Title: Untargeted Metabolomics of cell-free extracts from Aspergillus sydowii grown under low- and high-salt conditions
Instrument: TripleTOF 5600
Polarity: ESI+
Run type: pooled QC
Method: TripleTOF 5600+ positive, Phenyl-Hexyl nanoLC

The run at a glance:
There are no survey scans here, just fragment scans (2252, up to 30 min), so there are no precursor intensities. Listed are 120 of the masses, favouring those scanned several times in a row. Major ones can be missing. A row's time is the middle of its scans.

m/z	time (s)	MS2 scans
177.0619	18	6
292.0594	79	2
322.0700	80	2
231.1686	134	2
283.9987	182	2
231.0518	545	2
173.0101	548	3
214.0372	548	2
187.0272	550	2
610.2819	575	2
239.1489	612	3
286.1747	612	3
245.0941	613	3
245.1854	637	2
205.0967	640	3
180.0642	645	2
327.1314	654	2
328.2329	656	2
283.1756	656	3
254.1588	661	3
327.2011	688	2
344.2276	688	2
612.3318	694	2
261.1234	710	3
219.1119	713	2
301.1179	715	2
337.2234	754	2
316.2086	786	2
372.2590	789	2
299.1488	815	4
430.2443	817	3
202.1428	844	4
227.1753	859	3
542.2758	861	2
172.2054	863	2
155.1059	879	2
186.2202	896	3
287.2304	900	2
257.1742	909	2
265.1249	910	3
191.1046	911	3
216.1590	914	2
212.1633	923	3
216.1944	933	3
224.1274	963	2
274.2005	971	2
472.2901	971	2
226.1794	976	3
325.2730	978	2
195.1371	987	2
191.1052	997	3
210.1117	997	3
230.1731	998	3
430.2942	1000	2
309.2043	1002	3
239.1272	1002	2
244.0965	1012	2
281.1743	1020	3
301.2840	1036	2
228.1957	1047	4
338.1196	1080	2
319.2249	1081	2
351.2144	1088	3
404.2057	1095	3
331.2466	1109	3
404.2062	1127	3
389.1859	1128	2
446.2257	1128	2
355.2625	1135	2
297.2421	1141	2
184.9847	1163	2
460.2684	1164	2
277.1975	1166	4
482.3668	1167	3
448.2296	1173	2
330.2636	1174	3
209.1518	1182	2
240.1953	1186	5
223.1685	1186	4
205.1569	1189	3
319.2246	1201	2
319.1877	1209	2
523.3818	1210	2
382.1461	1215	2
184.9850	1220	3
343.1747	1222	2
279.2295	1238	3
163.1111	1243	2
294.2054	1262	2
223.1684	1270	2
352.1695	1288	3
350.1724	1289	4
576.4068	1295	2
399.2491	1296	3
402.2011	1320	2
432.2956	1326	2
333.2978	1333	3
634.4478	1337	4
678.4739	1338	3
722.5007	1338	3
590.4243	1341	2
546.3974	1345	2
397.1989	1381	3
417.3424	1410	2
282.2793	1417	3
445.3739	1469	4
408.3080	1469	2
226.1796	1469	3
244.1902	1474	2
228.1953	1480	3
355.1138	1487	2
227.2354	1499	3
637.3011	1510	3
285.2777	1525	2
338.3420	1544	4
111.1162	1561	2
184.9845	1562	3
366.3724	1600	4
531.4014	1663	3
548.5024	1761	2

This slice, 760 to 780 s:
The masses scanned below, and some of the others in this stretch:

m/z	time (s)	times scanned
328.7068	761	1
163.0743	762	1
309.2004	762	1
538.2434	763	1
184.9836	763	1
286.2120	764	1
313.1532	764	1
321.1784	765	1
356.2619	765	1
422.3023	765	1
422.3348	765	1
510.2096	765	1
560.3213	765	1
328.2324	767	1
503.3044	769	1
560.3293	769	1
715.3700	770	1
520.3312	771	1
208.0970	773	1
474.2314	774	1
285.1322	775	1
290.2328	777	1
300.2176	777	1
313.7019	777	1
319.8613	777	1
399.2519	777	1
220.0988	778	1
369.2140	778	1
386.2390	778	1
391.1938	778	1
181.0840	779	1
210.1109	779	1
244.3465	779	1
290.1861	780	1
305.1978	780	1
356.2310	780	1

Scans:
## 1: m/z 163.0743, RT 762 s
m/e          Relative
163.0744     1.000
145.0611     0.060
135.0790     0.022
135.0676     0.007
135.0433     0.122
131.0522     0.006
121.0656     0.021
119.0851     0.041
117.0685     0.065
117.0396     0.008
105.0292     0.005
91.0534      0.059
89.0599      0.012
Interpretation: Likely formula C10H10O2 ([M+H]+, ion C10H11O2+).
Fragment ions: 163.0744 C10H11O2+ (precursor) | 135.0433 C8H7O2+ (C2H4 lost) | 121.0656 C8H9O+ (C2H2O lost) | 119.0851 C9H11+ (CO2 lost) | 117.0685 C9H9+ (CH2O2 lost) | 91.0534 C7H7+ (C3H4O2 lost)

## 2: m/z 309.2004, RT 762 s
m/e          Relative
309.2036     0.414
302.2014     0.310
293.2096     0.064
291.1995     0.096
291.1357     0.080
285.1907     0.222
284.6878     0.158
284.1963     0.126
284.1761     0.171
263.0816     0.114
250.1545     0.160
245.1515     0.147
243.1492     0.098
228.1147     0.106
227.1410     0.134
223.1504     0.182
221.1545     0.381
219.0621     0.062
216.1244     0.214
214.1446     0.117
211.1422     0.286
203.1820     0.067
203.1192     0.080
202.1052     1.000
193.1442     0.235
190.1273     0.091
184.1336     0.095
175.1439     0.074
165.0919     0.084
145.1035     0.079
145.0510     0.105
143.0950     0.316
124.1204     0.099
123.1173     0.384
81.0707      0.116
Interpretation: By mass alone: 123.1173 C9H15+, 81.0707 C6H9+.

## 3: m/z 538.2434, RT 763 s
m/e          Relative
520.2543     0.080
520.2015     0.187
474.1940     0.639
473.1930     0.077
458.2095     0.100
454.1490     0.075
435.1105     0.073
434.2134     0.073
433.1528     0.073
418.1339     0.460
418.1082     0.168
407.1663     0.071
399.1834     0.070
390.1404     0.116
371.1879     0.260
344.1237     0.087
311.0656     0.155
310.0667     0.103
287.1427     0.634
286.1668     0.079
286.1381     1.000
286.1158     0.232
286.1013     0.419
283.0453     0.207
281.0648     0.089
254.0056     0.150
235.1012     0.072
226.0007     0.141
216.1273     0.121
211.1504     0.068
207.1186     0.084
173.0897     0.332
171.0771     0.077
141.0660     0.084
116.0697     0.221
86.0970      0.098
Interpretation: By mass alone: 116.0697 C5H10NO2+, 86.0970 C5H12N+.

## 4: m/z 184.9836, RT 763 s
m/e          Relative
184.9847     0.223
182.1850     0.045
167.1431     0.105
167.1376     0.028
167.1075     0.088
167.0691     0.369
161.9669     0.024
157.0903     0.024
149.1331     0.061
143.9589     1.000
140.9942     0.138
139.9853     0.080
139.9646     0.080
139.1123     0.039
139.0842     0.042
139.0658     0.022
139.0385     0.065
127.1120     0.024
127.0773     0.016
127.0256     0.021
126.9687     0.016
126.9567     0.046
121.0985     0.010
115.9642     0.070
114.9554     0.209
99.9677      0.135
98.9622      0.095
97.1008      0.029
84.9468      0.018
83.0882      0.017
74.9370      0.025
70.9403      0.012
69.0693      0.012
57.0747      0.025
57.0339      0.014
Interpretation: Likely inorganic or metal-containing ion.

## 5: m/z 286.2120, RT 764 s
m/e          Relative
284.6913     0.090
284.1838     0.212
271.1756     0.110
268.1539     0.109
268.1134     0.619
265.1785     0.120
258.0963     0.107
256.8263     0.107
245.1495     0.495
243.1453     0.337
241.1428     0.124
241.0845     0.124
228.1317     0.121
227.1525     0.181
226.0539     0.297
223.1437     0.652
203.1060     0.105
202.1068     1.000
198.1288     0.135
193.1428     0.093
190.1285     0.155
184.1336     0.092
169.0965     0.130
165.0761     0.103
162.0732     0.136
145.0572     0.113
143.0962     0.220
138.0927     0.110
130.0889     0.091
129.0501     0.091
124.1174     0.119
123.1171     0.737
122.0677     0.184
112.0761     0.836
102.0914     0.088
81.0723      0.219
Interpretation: By mass alone: 138.0927 C8H12NO+, 123.1171 C9H15+.

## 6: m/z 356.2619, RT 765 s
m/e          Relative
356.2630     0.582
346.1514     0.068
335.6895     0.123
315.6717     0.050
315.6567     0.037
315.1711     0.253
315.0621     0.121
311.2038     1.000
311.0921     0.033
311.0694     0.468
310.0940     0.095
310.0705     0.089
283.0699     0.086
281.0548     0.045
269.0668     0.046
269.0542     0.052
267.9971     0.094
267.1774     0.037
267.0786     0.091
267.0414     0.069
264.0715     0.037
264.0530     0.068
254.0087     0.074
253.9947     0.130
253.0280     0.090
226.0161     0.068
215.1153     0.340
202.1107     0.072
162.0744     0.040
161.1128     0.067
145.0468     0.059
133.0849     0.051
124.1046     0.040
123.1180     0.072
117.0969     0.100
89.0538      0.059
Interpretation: Losses from the precursor: C2H7N to 311.2038. By mass alone: 123.1180 C9H15+.

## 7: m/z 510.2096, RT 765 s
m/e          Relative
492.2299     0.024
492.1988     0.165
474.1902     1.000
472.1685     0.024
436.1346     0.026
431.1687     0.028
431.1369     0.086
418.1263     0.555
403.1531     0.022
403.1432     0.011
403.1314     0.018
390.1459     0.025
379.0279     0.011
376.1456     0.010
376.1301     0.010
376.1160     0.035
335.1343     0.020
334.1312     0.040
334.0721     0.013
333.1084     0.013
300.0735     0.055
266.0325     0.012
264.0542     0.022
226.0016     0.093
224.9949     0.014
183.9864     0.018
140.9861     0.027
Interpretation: Ion formula probably C28H32NO8+.
Fragment ions: 492.1988 C28H30NO7+ (H2O lost) | 474.1902 C28H28NO6+ (2 H2O lost) | 300.0735 C12H14NO8+

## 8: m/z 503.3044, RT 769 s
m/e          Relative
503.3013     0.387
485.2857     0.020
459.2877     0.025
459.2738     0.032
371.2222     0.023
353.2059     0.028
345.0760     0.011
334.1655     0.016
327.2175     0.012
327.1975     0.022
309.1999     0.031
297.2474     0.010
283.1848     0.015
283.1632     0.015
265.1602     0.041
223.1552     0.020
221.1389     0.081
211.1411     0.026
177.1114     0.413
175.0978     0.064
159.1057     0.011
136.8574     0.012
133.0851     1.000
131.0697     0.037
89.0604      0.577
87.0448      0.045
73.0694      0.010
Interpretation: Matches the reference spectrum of undecaethylene glycol. Formula C22H46O12, ion [M+H]+, structure C(COCCOCCOCCOCCOCCOCCOCCO)OCCOCCOCCO. (Organic oxygen compounds > Organooxygen compounds).
Fragment ions: 503.3013 C22H47O12+ (precursor) | 265.1602 C19H21O+ | 221.1389 C10H21O5+ | 177.1114 C8H17O4+ | 175.0978 C8H15O4+ | 133.0851 C6H13O3+ | 131.0697 C6H11O3+ | 89.0604 C4H9O2+ | 87.0448 C4H7O2+

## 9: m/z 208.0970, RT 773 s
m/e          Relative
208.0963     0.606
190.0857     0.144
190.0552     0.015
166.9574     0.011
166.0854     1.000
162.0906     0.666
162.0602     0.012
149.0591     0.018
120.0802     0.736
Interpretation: Putatively N-acetylphenylalanine (C11H13NO3, [M+H]+): CC(=O)NC(Cc1ccccc1)C(=O)O.
Fragment ions: 208.0963 C11H14NO3+ (precursor) | 190.0857 C11H12NO2+ (H2O lost) | 166.0854 C9H12NO2+ (C2H2O lost) | 162.0906 C10H12NO+ (CH2O2 lost) | 149.0591 C9H9O2+ (C2H5NO lost) | 120.0802 C8H10N+ phenylalanine immonium

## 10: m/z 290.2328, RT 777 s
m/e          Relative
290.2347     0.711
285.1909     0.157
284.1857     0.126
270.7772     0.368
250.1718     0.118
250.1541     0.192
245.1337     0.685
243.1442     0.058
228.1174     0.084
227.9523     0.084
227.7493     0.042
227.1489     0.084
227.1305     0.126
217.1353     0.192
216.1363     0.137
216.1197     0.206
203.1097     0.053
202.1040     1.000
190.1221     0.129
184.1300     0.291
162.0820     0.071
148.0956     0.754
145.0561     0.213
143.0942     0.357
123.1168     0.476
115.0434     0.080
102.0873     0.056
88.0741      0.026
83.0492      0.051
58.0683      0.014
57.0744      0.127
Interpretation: By mass alone: 148.0956 C6H14NO3+.

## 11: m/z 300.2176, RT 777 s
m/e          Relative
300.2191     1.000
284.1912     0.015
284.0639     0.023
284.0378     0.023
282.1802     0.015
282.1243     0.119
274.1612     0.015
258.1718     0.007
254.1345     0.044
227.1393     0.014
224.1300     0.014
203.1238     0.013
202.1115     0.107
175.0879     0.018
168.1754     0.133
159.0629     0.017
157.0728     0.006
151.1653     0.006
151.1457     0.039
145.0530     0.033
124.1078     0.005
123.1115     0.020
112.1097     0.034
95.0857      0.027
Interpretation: Losses from the precursor: C5H8O4 to 168.1754. By mass alone: 168.1754 C11H22N+, 95.0857 C7H11+.

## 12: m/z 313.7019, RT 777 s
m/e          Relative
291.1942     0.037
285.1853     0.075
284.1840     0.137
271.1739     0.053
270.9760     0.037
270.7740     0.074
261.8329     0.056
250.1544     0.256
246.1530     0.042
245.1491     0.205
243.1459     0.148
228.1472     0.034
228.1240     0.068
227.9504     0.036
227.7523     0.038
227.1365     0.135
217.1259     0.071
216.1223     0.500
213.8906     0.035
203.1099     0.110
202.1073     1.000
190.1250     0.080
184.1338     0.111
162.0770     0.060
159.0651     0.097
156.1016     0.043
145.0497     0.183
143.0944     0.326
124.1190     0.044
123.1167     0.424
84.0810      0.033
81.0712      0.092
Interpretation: By mass alone: 81.0712 C6H9+.

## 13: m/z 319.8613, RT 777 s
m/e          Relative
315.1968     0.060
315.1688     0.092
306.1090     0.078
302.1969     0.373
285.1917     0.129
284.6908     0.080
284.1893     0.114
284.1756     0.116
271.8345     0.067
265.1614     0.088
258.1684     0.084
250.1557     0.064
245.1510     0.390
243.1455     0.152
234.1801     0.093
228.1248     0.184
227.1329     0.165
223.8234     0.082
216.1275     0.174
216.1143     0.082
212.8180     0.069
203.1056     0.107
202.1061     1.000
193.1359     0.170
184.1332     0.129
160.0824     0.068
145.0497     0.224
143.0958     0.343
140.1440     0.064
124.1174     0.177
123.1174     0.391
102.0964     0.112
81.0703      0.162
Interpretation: By mass alone: 81.0703 C6H9+.

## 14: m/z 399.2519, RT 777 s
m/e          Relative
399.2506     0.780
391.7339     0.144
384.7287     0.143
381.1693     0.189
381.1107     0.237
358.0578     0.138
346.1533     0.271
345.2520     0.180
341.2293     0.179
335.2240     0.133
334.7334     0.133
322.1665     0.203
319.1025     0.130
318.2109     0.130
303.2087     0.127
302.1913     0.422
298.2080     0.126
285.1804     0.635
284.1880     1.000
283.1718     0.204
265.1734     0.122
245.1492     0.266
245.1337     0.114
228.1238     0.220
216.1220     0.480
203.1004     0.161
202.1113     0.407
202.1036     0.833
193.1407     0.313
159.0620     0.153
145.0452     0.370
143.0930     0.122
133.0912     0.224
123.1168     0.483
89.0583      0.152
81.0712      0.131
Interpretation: By mass alone: 123.1168 C9H15+, 89.0583 C4H9O2+, 81.0712 C6H9+. Commonly read as 89.0583 (polyethylene glycol unit), though other structures fit.

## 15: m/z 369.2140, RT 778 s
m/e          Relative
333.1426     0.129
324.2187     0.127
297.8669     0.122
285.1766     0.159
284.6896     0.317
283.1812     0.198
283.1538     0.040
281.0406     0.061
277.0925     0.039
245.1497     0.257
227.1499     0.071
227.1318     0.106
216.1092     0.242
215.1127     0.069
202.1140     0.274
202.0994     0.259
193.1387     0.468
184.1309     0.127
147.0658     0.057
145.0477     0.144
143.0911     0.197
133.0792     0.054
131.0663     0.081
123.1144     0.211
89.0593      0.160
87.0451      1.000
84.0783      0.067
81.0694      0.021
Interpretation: By mass alone: 89.0593 C4H9O2+, 87.0451 C4H7O2+. Commonly read as 89.0593 (polyethylene glycol unit), though other structures fit.

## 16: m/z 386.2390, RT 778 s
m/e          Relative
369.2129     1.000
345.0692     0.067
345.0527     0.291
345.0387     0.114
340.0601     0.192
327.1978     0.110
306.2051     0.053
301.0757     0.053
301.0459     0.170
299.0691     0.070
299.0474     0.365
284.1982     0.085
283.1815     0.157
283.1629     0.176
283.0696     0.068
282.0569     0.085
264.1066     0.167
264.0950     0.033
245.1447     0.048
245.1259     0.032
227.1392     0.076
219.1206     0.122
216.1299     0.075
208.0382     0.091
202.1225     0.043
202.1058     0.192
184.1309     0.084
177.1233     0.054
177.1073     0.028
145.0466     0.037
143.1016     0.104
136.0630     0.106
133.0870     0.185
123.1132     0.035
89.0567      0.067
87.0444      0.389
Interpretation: Losses from the precursor: NH3 to 369.2129. By mass alone: 87.0444 C4H7O2+.

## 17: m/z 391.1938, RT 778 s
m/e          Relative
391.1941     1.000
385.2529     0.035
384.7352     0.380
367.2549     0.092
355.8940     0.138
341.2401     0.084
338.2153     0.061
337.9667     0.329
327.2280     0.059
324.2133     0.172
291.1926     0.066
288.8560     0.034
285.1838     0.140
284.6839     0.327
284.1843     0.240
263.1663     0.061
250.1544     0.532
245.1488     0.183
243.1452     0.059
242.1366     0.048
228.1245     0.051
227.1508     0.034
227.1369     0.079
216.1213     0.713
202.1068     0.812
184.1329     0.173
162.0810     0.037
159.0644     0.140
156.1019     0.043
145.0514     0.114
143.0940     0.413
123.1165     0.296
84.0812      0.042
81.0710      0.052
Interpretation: By mass alone: 84.0812 C5H10N+, 81.0710 C6H9+.

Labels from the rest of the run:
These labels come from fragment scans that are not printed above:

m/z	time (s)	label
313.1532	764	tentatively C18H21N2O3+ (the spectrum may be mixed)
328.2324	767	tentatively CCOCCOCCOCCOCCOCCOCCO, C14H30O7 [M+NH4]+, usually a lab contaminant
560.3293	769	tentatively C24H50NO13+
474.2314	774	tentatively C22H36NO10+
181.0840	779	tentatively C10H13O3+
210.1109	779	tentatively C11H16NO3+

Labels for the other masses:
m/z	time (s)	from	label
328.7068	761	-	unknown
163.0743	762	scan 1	probably C10H10O2 [M+H]+
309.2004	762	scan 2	unknown
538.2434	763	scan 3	unknown
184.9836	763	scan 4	probably an inorganic or metal-containing ion
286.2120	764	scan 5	unknown
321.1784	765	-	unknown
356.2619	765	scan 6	unknown
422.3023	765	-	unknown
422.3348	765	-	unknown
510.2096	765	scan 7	tentatively C28H32NO8+
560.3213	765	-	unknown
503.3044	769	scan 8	putatively undecaethylene glycol, C22H46O12 [M+H]+, usually a lab contaminant
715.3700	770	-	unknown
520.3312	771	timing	probably [M+NH4]+ of the molecule that gives 503.3044 (putatively undecaethylene glycol), usually a lab contaminant
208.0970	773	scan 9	putatively N-acetylphenylalanine, C11H13NO3 [M+H]+
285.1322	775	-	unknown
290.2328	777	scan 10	unknown
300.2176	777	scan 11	unknown
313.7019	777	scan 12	unknown
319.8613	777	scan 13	unknown
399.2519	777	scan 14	unknown
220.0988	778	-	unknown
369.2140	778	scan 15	unknown
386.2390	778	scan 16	unknown
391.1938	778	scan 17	unknown
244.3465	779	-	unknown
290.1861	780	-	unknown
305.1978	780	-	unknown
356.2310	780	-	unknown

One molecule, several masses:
- At 769 s, 2 masses probably come from one molecule, putatively undecaethylene glycol (C22H46O12), usually a lab contaminant: 503.3044 [M+H]+ and 520.3312 [M+NH4]+.